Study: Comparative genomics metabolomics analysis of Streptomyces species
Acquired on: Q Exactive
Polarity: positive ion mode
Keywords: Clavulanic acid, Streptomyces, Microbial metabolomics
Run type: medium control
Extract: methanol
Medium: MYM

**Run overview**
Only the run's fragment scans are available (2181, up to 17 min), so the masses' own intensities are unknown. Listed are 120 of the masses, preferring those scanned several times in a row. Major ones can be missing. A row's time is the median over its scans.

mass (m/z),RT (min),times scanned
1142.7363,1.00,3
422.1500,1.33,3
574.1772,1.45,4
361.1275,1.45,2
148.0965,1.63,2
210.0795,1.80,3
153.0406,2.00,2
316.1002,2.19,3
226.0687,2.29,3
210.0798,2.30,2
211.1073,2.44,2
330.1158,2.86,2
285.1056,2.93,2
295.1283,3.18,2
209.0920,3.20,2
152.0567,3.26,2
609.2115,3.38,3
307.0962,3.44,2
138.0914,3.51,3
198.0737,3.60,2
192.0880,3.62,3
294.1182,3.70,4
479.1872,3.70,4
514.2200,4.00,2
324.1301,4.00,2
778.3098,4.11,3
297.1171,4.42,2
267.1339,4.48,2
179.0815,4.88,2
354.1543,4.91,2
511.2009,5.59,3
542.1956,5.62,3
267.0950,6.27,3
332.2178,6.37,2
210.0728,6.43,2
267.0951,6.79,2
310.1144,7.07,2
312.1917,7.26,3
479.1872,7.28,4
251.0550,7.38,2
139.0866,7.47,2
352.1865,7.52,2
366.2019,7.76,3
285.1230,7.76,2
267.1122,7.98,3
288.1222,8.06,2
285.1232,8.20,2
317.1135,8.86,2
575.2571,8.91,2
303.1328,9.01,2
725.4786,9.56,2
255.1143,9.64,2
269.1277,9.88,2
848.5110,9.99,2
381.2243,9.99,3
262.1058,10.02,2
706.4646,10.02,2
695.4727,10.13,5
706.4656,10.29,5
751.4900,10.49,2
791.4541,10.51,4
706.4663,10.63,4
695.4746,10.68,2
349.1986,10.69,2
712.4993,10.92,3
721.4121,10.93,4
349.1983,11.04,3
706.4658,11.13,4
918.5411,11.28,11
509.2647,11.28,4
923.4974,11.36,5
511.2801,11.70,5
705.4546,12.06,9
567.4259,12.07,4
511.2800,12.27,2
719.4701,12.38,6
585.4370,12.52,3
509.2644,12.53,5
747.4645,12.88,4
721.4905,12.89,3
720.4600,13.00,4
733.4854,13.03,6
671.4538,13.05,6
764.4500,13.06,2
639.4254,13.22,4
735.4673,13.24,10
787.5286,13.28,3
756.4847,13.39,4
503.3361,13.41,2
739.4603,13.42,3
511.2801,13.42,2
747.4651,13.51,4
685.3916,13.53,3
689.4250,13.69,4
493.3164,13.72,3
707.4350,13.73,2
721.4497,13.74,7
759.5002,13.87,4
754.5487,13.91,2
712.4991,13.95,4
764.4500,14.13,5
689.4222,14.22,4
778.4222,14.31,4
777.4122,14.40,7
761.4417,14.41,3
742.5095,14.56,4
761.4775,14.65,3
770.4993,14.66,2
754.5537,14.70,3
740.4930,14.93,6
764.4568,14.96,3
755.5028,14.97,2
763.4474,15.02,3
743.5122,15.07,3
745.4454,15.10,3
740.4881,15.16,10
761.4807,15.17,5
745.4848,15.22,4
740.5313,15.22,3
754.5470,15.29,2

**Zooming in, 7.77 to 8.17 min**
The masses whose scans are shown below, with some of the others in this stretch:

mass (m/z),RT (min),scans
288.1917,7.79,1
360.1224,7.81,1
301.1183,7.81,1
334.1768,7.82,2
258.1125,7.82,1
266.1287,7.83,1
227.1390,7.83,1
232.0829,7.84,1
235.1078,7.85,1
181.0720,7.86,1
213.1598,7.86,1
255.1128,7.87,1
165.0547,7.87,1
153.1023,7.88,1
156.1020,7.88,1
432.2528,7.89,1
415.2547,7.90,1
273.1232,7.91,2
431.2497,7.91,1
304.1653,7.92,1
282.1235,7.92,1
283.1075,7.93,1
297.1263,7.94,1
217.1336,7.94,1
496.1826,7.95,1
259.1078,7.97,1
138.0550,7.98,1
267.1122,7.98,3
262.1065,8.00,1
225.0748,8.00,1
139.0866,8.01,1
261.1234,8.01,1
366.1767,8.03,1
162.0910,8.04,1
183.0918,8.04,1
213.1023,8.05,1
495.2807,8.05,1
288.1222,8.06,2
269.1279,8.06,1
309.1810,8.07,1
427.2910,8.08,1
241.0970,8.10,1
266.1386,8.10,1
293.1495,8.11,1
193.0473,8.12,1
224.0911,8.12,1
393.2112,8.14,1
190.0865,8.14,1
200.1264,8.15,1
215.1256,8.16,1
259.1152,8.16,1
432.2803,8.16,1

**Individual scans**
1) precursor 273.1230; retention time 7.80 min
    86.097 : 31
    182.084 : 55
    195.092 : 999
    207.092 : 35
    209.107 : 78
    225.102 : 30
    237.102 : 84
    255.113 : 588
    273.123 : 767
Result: C15H17N2O3+; most likely C15H16N2O3 as [M+H]+. No structure assigned. (p = 0.95). Likely class: Harmala alkaloids.
Structure candidates for C15H16N2O3 [M+H]+, most likely first: 4-(9H-Pyrido[3,4-b]indol-1-yl)-1,2,4-butanetriol, OCC(O)CC(O)c1nccc2c1[nH]c1ccccc12: 37%; something else: 63%
Annotated peaks: 195.092 = C13H11N2+ loss of C2H6O3; 209.107 = C14H13N2+ loss of CH2O2 + H2O; 237.102 = C15H13N2O+ loss of 2 H2O; 255.113 = C15H15N2O2+ loss of H2O; 273.123 = C15H17N2O3+ (precursor)

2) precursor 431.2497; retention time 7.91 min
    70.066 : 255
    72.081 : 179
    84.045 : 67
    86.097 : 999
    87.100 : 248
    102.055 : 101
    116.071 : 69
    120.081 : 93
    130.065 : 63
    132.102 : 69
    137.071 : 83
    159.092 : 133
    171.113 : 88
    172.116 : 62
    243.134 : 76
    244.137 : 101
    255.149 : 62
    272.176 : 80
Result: C19H35N4O7+; most likely C19H34N4O7 as [M+H]+. No structure assigned. A better scan would help confirm this. (p = 0.86).
Annotated peaks: 70.066 = C4H8N+; 72.081 = C4H10N+; 84.045 = C4H6NO+; 86.097 = C5H12N+; 102.055 = C4H8NO2+; 116.071 = C5H10NO2+; 120.081 = C8H10N+; 130.065 = C9H8N+; 132.102 = C6H14NO2+; 137.071 = C7H9N2O+; 159.092 = C10H11N2+; 171.113 = C8H15N2O2+; 243.134 = C11H19N2O4+; 255.149 = C16H19N2O+; 272.176 = C16H22N3O+

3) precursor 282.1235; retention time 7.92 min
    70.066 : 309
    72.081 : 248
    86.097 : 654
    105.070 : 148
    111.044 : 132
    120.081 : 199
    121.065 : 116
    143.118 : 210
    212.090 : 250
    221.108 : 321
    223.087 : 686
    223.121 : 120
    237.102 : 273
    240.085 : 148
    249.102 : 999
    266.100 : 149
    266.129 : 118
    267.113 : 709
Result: Ion formula probably C16H16N3O2+. A better scan would help confirm this.

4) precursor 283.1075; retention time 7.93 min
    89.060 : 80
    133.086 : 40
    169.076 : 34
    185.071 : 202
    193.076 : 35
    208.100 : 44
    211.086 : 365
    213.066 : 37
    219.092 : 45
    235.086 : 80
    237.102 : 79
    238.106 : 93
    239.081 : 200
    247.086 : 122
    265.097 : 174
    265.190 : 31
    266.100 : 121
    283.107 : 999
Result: C16H15N2O3+; most likely C16H14N2O3 as [M+H]+. No structure assigned. (p = 0.92).
Annotated peaks: 169.076 = C11H9N2+; 185.071 = C11H9N2O+ loss of C5H6O2; 193.076 = C13H9N2+ loss of C3H6O3; 208.100 = C14H12N2+•; 211.086 = C13H11N2O+ loss of C3H4O2; 213.066 = C12H9N2O2+ loss of C4H6O; 219.092 = C15H11N2+ loss of CH2O2 + H2O; 235.086 = C15H11N2O+ loss of CH4O2; 237.102 = C15H13N2O+ loss of CH2O2; 239.081 = C14H11N2O2+ loss of C2H4O; 247.086 = C16H11N2O+ loss of 2 H2O; 265.097 = C16H13N2O2+ loss of H2O; 283.107 = C16H15N2O3+ (precursor)

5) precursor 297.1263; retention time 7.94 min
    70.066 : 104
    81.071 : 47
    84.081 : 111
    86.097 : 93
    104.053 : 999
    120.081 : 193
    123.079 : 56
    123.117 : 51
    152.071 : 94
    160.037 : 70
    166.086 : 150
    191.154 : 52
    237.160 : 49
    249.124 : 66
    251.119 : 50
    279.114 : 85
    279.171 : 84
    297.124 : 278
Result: Likely H-Phe-Met-OH, CSCCC(NC(=O)C(N)Cc1ccccc1)C(=O)O or a close isomer (C14H20N2O3S, [M+H]+). A better scan would help confirm this. (p = 0.74).
Annotated peaks: 70.066 = C4H8N+; 81.071 = C6H9+; 84.081 = C5H10N+; 86.097 = C5H12N+; 104.053 = C4H10NS+; 120.081 = C8H10N+; 123.117 = C9H15+; 152.071 = C8H10NO2+; 166.086 = C9H12NO2+; 191.154 = C12H19N2+; 237.160 = C13H21N2O2+ loss of COS; 249.124 = C13H17N2O3+ loss of CH4S; 297.124 = C14H21N2O3S+ (precursor)

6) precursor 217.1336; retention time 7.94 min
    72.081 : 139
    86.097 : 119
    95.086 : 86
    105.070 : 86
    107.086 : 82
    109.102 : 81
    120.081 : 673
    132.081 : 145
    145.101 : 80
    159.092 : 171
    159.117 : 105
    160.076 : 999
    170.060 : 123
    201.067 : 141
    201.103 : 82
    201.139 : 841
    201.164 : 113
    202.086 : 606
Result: C13H17N2O+; most likely C13H16N2O as [M+H]+. No structure assigned. (p = 0.79).
Annotated peaks: 72.081 = C4H10N+; 86.097 = C5H12N+; 95.086 = C7H11+; 105.070 = C8H9+; 107.086 = C8H11+; 109.102 = C8H13+; 120.081 = C8H10N+ loss of C5H7NO; 132.081 = C9H10N+ loss of C4H7NO; 145.101 = C11H13+ loss of C2H4N2O; 159.092 = C10H11N2+ loss of C3H6O; 159.117 = C12H15+ loss of CH2N2O; 160.076 = C10H10NO+ loss of C3H7N; 201.103 = C12H13N2O+ loss of CH4

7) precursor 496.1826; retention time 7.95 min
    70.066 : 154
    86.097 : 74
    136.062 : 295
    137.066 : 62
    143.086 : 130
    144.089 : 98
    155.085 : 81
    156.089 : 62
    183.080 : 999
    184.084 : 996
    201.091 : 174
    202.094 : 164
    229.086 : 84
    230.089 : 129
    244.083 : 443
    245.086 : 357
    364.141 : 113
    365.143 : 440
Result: Precursor loses C5H8O4 to 364.141. Low-mass fragments fit 155.085 C12H11+, 143.086 C11H11+, 136.062 C5H6N5+, 86.097 C5H12N+. Possible markers: 136.062 (protonated adenine).

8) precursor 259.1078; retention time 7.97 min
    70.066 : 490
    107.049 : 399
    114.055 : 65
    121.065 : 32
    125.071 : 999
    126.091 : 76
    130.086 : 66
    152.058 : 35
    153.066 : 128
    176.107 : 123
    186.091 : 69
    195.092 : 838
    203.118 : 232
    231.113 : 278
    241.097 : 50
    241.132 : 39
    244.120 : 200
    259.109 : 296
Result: C14H15N2O3+; most likely C14H14N2O3 as [M+H]+. No structure assigned. (p = 0.85).
Structure candidates for C14H14N2O3 [M+H]+, most likely first: O=C1NC(Cc2ccc(O)cc2)C(=O)N2CCC=C12: 40%; something else: 60%
Annotated peaks: 70.066 = C4H8N+; 107.049 = C7H7O+; 114.055 = C5H8NO2+; 125.071 = C6H9N2O+; 153.066 = C7H9N2O2+; 176.107 = C11H14NO+ loss of C3HNO2; 186.091 = C12H12NO+ loss of C2H3NO2; 195.092 = C13H11N2+ loss of CH2O2 + H2O; 203.118 = C12H15N2O+ loss of C2O2; 231.113 = C13H15N2O2+ loss of CO; 241.097 = C14H13N2O2+ loss of H2O; 259.109 = C14H15N2O3+ (precursor)

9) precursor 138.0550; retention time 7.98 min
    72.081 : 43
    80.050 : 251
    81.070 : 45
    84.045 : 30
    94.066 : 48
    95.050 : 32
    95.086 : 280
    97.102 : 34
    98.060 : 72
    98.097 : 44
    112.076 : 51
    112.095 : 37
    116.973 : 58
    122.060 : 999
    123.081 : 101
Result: The ion is C7H8NO2+.

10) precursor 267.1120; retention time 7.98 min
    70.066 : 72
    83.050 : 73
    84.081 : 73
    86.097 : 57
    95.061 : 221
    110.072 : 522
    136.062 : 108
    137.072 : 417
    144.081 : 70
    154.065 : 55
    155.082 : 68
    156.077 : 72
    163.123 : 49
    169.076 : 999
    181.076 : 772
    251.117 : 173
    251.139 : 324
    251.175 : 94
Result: Ion formula probably C16H15N2O2+. A better scan would help confirm this. (p = 0.75).
Annotated peaks: 70.066 = C4H8N+; 83.050 = C5H7O+; 95.061 = C5H7N2+; 137.072 = C7H9N2O+; 144.081 = C10H10N+; 154.065 = C11H8N+; 169.076 = C11H9N2+ loss of C5H6O2; 181.076 = C12H9N2+ loss of C4H6O2

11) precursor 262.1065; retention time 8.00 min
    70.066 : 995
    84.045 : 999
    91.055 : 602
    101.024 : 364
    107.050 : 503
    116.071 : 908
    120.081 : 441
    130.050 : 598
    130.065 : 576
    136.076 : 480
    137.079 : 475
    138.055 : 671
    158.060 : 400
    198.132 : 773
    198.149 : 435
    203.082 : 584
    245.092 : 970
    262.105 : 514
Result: Precursor loses C5H8O4 to 130.065. Low-mass fragments fit 158.060 C10H8NO+, 138.055 C7H8NO2+, 136.076 C8H10NO+, 130.065 C9H8N+, 130.050 C5H8NO3+, 120.081 C8H10N+, 116.071 C5H10NO2+, 107.050 C7H7O+, 101.024 C4H5O3+, 91.055 C7H7+, 84.045 C4H6NO+. Possible markers: 136.076 (tyrosine immonium), 130.065 (indole methylene), 120.081 (phenylalanine immonium).

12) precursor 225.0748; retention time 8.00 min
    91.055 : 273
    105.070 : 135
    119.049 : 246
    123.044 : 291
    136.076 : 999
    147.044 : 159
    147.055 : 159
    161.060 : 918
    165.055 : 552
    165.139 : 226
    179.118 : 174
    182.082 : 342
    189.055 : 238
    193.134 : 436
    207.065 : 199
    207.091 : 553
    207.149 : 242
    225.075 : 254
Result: Precursor loses H2O to 207.065, 2 H2O to 189.055, C2H4O2 to 165.055, CH2O2 + H2O to 161.060. Low-mass fragments fit 123.044 C7H7O2+, 105.070 C8H9+, 91.055 C7H7+. Possible markers: 91.055 (benzyl or tropylium).

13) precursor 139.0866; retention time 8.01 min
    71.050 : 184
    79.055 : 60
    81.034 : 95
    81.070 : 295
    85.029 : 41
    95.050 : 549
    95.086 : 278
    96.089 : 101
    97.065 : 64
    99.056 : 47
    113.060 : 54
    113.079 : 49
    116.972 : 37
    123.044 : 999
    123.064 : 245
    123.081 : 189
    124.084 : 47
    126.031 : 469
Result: Ion formula probably C7H11N2O+. Some main peaks are unassigned, so the spectrum may be mixed.

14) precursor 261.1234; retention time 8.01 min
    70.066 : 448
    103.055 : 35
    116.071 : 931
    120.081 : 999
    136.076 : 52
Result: Likely cyclo(tyrosyl-prolyl), O=C1NC(Cc2ccc(O)cc2)C(=O)N2CCCC12 or a close isomer (C14H16N2O3, [M+H]+). (p = 0.72).
Annotated peaks: 70.066 = C4H8N+; 116.071 = C5H10NO2+; 120.081 = C8H10N+; 136.076 = C8H10NO+

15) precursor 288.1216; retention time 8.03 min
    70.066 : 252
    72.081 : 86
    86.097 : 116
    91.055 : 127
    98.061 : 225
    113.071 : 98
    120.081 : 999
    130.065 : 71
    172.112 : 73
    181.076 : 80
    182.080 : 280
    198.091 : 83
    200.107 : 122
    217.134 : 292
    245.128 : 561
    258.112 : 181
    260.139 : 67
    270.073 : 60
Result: Precursor loses CH2O to 258.112. Low-mass fragments fit 172.112 C12H14N+, 130.065 C9H8N+, 120.081 C8H10N+, 113.071 C5H9N2O+, 98.061 C5H8NO+, 91.055 C7H7+, 86.097 C5H12N+. Possible markers: 120.081 (phenylalanine immonium).

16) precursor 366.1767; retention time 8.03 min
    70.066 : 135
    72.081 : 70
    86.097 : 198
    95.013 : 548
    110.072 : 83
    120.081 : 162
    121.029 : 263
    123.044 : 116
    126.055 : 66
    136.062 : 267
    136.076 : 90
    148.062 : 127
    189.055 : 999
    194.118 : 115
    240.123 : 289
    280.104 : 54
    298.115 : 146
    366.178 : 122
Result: Precursor loses C5H8 to 298.115. Low-mass fragments fit 148.062 C6H6N5+, 136.076 C8H10NO+, 136.062 C5H6N5+, 126.055 C6H8NO2+, 123.044 C7H7O2+, 120.081 C8H10N+, 110.072 C5H8N3+, 95.013 C5H3O2+, 86.097 C5H12N+, 72.081 C4H10N+. Possible markers: 136.062 (protonated adenine), 120.081 (phenylalanine immonium), 86.097 (leucine or isoleucine immonium). Formula candidates: C16H24N5O5+, score 0.12.

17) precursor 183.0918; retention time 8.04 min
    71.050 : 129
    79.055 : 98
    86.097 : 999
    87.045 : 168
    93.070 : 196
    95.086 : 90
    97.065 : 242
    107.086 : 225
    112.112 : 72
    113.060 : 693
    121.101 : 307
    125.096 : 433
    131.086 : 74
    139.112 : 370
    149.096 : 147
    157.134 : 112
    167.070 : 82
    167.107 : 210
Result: Low-mass fragments fit 121.101 C9H13+, 86.097 C5H12N+, 79.055 C6H7+. Possible markers: 86.097 (leucine or isoleucine immonium).

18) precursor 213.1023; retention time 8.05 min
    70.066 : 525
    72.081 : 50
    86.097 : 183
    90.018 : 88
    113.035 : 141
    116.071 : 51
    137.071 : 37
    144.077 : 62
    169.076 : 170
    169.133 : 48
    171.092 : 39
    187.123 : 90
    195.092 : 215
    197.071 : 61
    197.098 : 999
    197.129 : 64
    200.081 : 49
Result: Ion formula probably C13H13N2O+. Some main peaks are unassigned, so the spectrum may be mixed.

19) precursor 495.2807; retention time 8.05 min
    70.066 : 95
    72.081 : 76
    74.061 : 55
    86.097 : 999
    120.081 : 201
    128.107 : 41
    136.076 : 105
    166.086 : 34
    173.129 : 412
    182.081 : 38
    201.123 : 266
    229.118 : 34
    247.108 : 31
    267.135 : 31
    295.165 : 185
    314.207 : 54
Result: C24H39N4O7+; most likely C24H38N4O7 as [M+H]+. No structure assigned. (p = 0.97).
Structure candidates for C24H38N4O7 [M+H]+, most likely first: CCC(C)C(NC(=O)C(N)CO)C(=O)NC(C(=O)NC(Cc1ccc(O)cc1)C(=O)O)C(C)CC (in silico): 6%; CCC(C)C(NC(=O)C(N)CO)C(=O)NC(CC(C)C)C(=O)NC(Cc1ccc(O)cc1)C(=O)O (in silico): 4%; something else: 90%
Annotated peaks: 70.066 = C4H8N+; 72.081 = C4H10N+; 74.061 = C3H8NO+; 86.097 = C5H12N+; 120.081 = C8H10N+; 128.107 = C7H14NO+; 136.076 = C8H10NO+; 173.129 = C8H17N2O2+; 201.123 = C9H17N2O3+; 295.165 = C15H23N2O4+; 314.207 = C15H28N3O4+

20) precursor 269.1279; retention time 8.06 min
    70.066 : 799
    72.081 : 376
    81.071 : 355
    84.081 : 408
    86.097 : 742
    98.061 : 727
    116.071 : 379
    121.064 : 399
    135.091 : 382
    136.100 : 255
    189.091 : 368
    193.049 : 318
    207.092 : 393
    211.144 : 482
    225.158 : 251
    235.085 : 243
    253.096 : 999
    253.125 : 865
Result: Low-mass fragments fit 135.091 C8H11N2+, 121.064 C8H9O+, 116.071 C5H10NO2+, 98.061 C5H8NO+, 86.097 C5H12N+, 84.081 C5H10N+, 81.071 C6H9+. Possible markers: 86.097 (leucine or isoleucine immonium), 84.081 (lysine or pipecolate immonium).

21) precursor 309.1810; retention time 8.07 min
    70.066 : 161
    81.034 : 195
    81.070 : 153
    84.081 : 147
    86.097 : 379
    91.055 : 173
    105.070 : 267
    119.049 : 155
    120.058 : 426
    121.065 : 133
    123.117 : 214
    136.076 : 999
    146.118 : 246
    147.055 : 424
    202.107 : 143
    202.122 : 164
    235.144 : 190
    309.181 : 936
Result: C16H25N2O4+; most likely C16H24N2O4 as [M+H]+. No structure assigned. (p = 0.84).
Annotated peaks: 70.066 = C4H8N+; 81.034 = C5H5O+; 81.070 = C6H9+; 84.081 = C5H10N+; 86.097 = C5H12N+; 91.055 = C7H7+; 105.070 = C8H9+; 119.049 = C8H7O+; 120.058 = C8H8O+•; 121.065 = C8H9O+; 123.117 = C9H15+; 136.076 = C8H10NO+; 146.118 = C7H16NO2+; 147.055 = C8H7N2O+; 202.107 = C9H16NO4+; 202.122 = C13H16NO+; 235.144 = C13H19N2O2+ loss of C3H6O2; 309.181 = C16H25N2O4+ (precursor)

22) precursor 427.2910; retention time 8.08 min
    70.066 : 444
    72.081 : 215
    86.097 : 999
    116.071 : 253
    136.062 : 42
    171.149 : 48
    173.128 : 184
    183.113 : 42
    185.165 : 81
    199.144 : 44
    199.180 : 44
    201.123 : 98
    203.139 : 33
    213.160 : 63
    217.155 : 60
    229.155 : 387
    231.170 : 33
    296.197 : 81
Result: C21H39N4O5+; most likely C21H38N4O5 as [M+H]+. No structure assigned. (p = 0.93).
Annotated peaks: 70.066 = C4H8N+; 72.081 = C4H10N+; 86.097 = C5H12N+; 116.071 = C5H10NO2+; 171.149 = C9H19N2O+; 173.128 = C8H17N2O2+; 183.113 = C9H15N2O2+; 185.165 = C10H21N2O+; 199.144 = C10H19N2O2+; 199.180 = C11H23N2O+; 201.123 = C9H17N2O3+; 213.160 = C11H21N2O2+; 217.155 = C10H21N2O3+; 229.155 = C11H21N2O3+; 296.197 = C15H26N3O3+

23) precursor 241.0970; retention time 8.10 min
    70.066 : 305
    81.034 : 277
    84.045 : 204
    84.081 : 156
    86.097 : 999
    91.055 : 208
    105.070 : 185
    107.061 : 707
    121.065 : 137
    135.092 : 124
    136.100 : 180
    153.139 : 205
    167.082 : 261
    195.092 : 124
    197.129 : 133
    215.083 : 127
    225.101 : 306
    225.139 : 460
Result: The ion is C14H13N2O2+. A better scan would help confirm this.

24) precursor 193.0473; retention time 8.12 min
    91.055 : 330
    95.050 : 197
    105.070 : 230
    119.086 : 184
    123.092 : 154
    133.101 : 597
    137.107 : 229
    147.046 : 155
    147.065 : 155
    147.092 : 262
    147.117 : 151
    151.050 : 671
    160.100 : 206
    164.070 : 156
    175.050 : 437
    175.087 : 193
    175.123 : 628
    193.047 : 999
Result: Ion formula probably C8H10NaO4+. This ion alone may not settle the call.

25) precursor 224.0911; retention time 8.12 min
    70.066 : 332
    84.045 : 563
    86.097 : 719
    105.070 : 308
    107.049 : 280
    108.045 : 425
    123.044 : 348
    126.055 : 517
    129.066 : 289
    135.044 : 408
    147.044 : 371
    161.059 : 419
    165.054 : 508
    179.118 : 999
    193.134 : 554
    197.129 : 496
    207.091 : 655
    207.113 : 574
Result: Ion formula probably C11H14NO4+. A better scan would help confirm this. (p = 0.78).
Annotated peaks: 70.066 = C4H8N+; 84.045 = C4H6NO+; 105.070 = C8H9+; 107.049 = C7H7O+; 108.045 = C6H6NO+; 123.044 = C7H7O2+; 126.055 = C6H8NO2+ loss of C5H6O2; 135.044 = C8H7O2+ loss of C3H7NO2; 147.044 = C9H7O2+ loss of C2H7NO2; 161.059 = C10H9O2+ loss of CH5NO2; 165.054 = C9H9O3+ loss of C2H5NO

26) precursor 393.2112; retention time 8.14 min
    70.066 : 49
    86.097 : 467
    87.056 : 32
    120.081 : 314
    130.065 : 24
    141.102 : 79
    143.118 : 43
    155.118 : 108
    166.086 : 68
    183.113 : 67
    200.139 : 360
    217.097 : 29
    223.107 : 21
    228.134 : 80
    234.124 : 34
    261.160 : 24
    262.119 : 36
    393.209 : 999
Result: Low-mass fragments fit 155.118 C8H15N2O+, 143.118 C7H15N2O+, 141.102 C7H13N2O+, 130.065 C9H8N+, 120.081 C8H10N+, 87.056 C3H7N2O+, 86.097 C5H12N+. Possible markers: 120.081 (phenylalanine immonium), 86.097 (leucine or isoleucine immonium).

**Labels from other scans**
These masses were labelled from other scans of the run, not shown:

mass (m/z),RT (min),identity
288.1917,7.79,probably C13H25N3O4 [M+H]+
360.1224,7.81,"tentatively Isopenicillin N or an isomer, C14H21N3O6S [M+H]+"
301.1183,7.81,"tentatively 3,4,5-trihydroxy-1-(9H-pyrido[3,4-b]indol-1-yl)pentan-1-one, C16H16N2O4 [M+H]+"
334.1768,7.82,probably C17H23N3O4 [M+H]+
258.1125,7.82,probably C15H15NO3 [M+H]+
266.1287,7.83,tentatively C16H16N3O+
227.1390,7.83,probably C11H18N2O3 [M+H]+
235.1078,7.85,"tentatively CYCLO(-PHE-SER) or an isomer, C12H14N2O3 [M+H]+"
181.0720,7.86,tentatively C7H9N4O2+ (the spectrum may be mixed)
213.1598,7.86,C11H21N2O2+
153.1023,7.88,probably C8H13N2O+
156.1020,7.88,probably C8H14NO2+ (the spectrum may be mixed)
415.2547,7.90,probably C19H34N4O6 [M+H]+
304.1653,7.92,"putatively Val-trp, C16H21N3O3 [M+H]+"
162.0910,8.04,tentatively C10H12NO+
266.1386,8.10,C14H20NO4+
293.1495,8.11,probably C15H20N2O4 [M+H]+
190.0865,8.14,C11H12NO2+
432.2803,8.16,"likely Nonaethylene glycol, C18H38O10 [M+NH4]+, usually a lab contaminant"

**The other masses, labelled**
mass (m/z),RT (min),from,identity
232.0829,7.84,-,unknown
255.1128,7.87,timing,probably [M+H-H2O]+ of the molecule that gives 273.1232 (C15H16N2O3)
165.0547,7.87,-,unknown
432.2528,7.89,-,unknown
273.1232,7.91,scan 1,probably C15H16N2O3 [M+H]+
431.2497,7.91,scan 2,probably C19H34N4O7 [M+H]+
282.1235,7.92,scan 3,tentatively C16H16N3O2+
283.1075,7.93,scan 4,probably C16H14N2O3 [M+H]+
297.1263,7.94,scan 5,"likely H-Phe-Met-OH or an isomer, C14H20N2O3S [M+H]+"
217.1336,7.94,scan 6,probably C13H16N2O [M+H]+
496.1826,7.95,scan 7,unknown
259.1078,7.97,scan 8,probably C14H14N2O3 [M+H]+
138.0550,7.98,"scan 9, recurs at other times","probably C7H8NO2+ (perhaps background, or a peak's tail)"
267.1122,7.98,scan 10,tentatively C16H15N2O2+
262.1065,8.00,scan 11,unknown
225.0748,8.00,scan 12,unknown
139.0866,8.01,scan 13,tentatively C7H11N2O+ (the spectrum may be mixed)
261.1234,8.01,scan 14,"likely cyclo(tyrosyl-prolyl) or an isomer, C14H16N2O3 [M+H]+"
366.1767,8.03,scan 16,unknown
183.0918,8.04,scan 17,unknown
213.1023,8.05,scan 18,tentatively C13H13N2O+ (the spectrum may be mixed)
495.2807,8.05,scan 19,probably C24H38N4O7 [M+H]+
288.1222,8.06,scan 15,unknown
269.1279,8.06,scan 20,unknown
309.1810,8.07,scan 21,probably C16H24N2O4 [M+H]+
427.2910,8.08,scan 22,probably C21H38N4O5 [M+H]+
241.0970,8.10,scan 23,probably C14H13N2O2+
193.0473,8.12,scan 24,tentatively C8H10NaO4+
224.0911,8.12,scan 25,tentatively C11H14NO4+
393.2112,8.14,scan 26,unknown
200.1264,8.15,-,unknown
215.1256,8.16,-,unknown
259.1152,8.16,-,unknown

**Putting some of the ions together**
- At 7.91 min, 2 masses probably come from one molecule, C15H16N2O3: 273.1232 [M+H]+ and 255.1128 [M+H-H2O]+.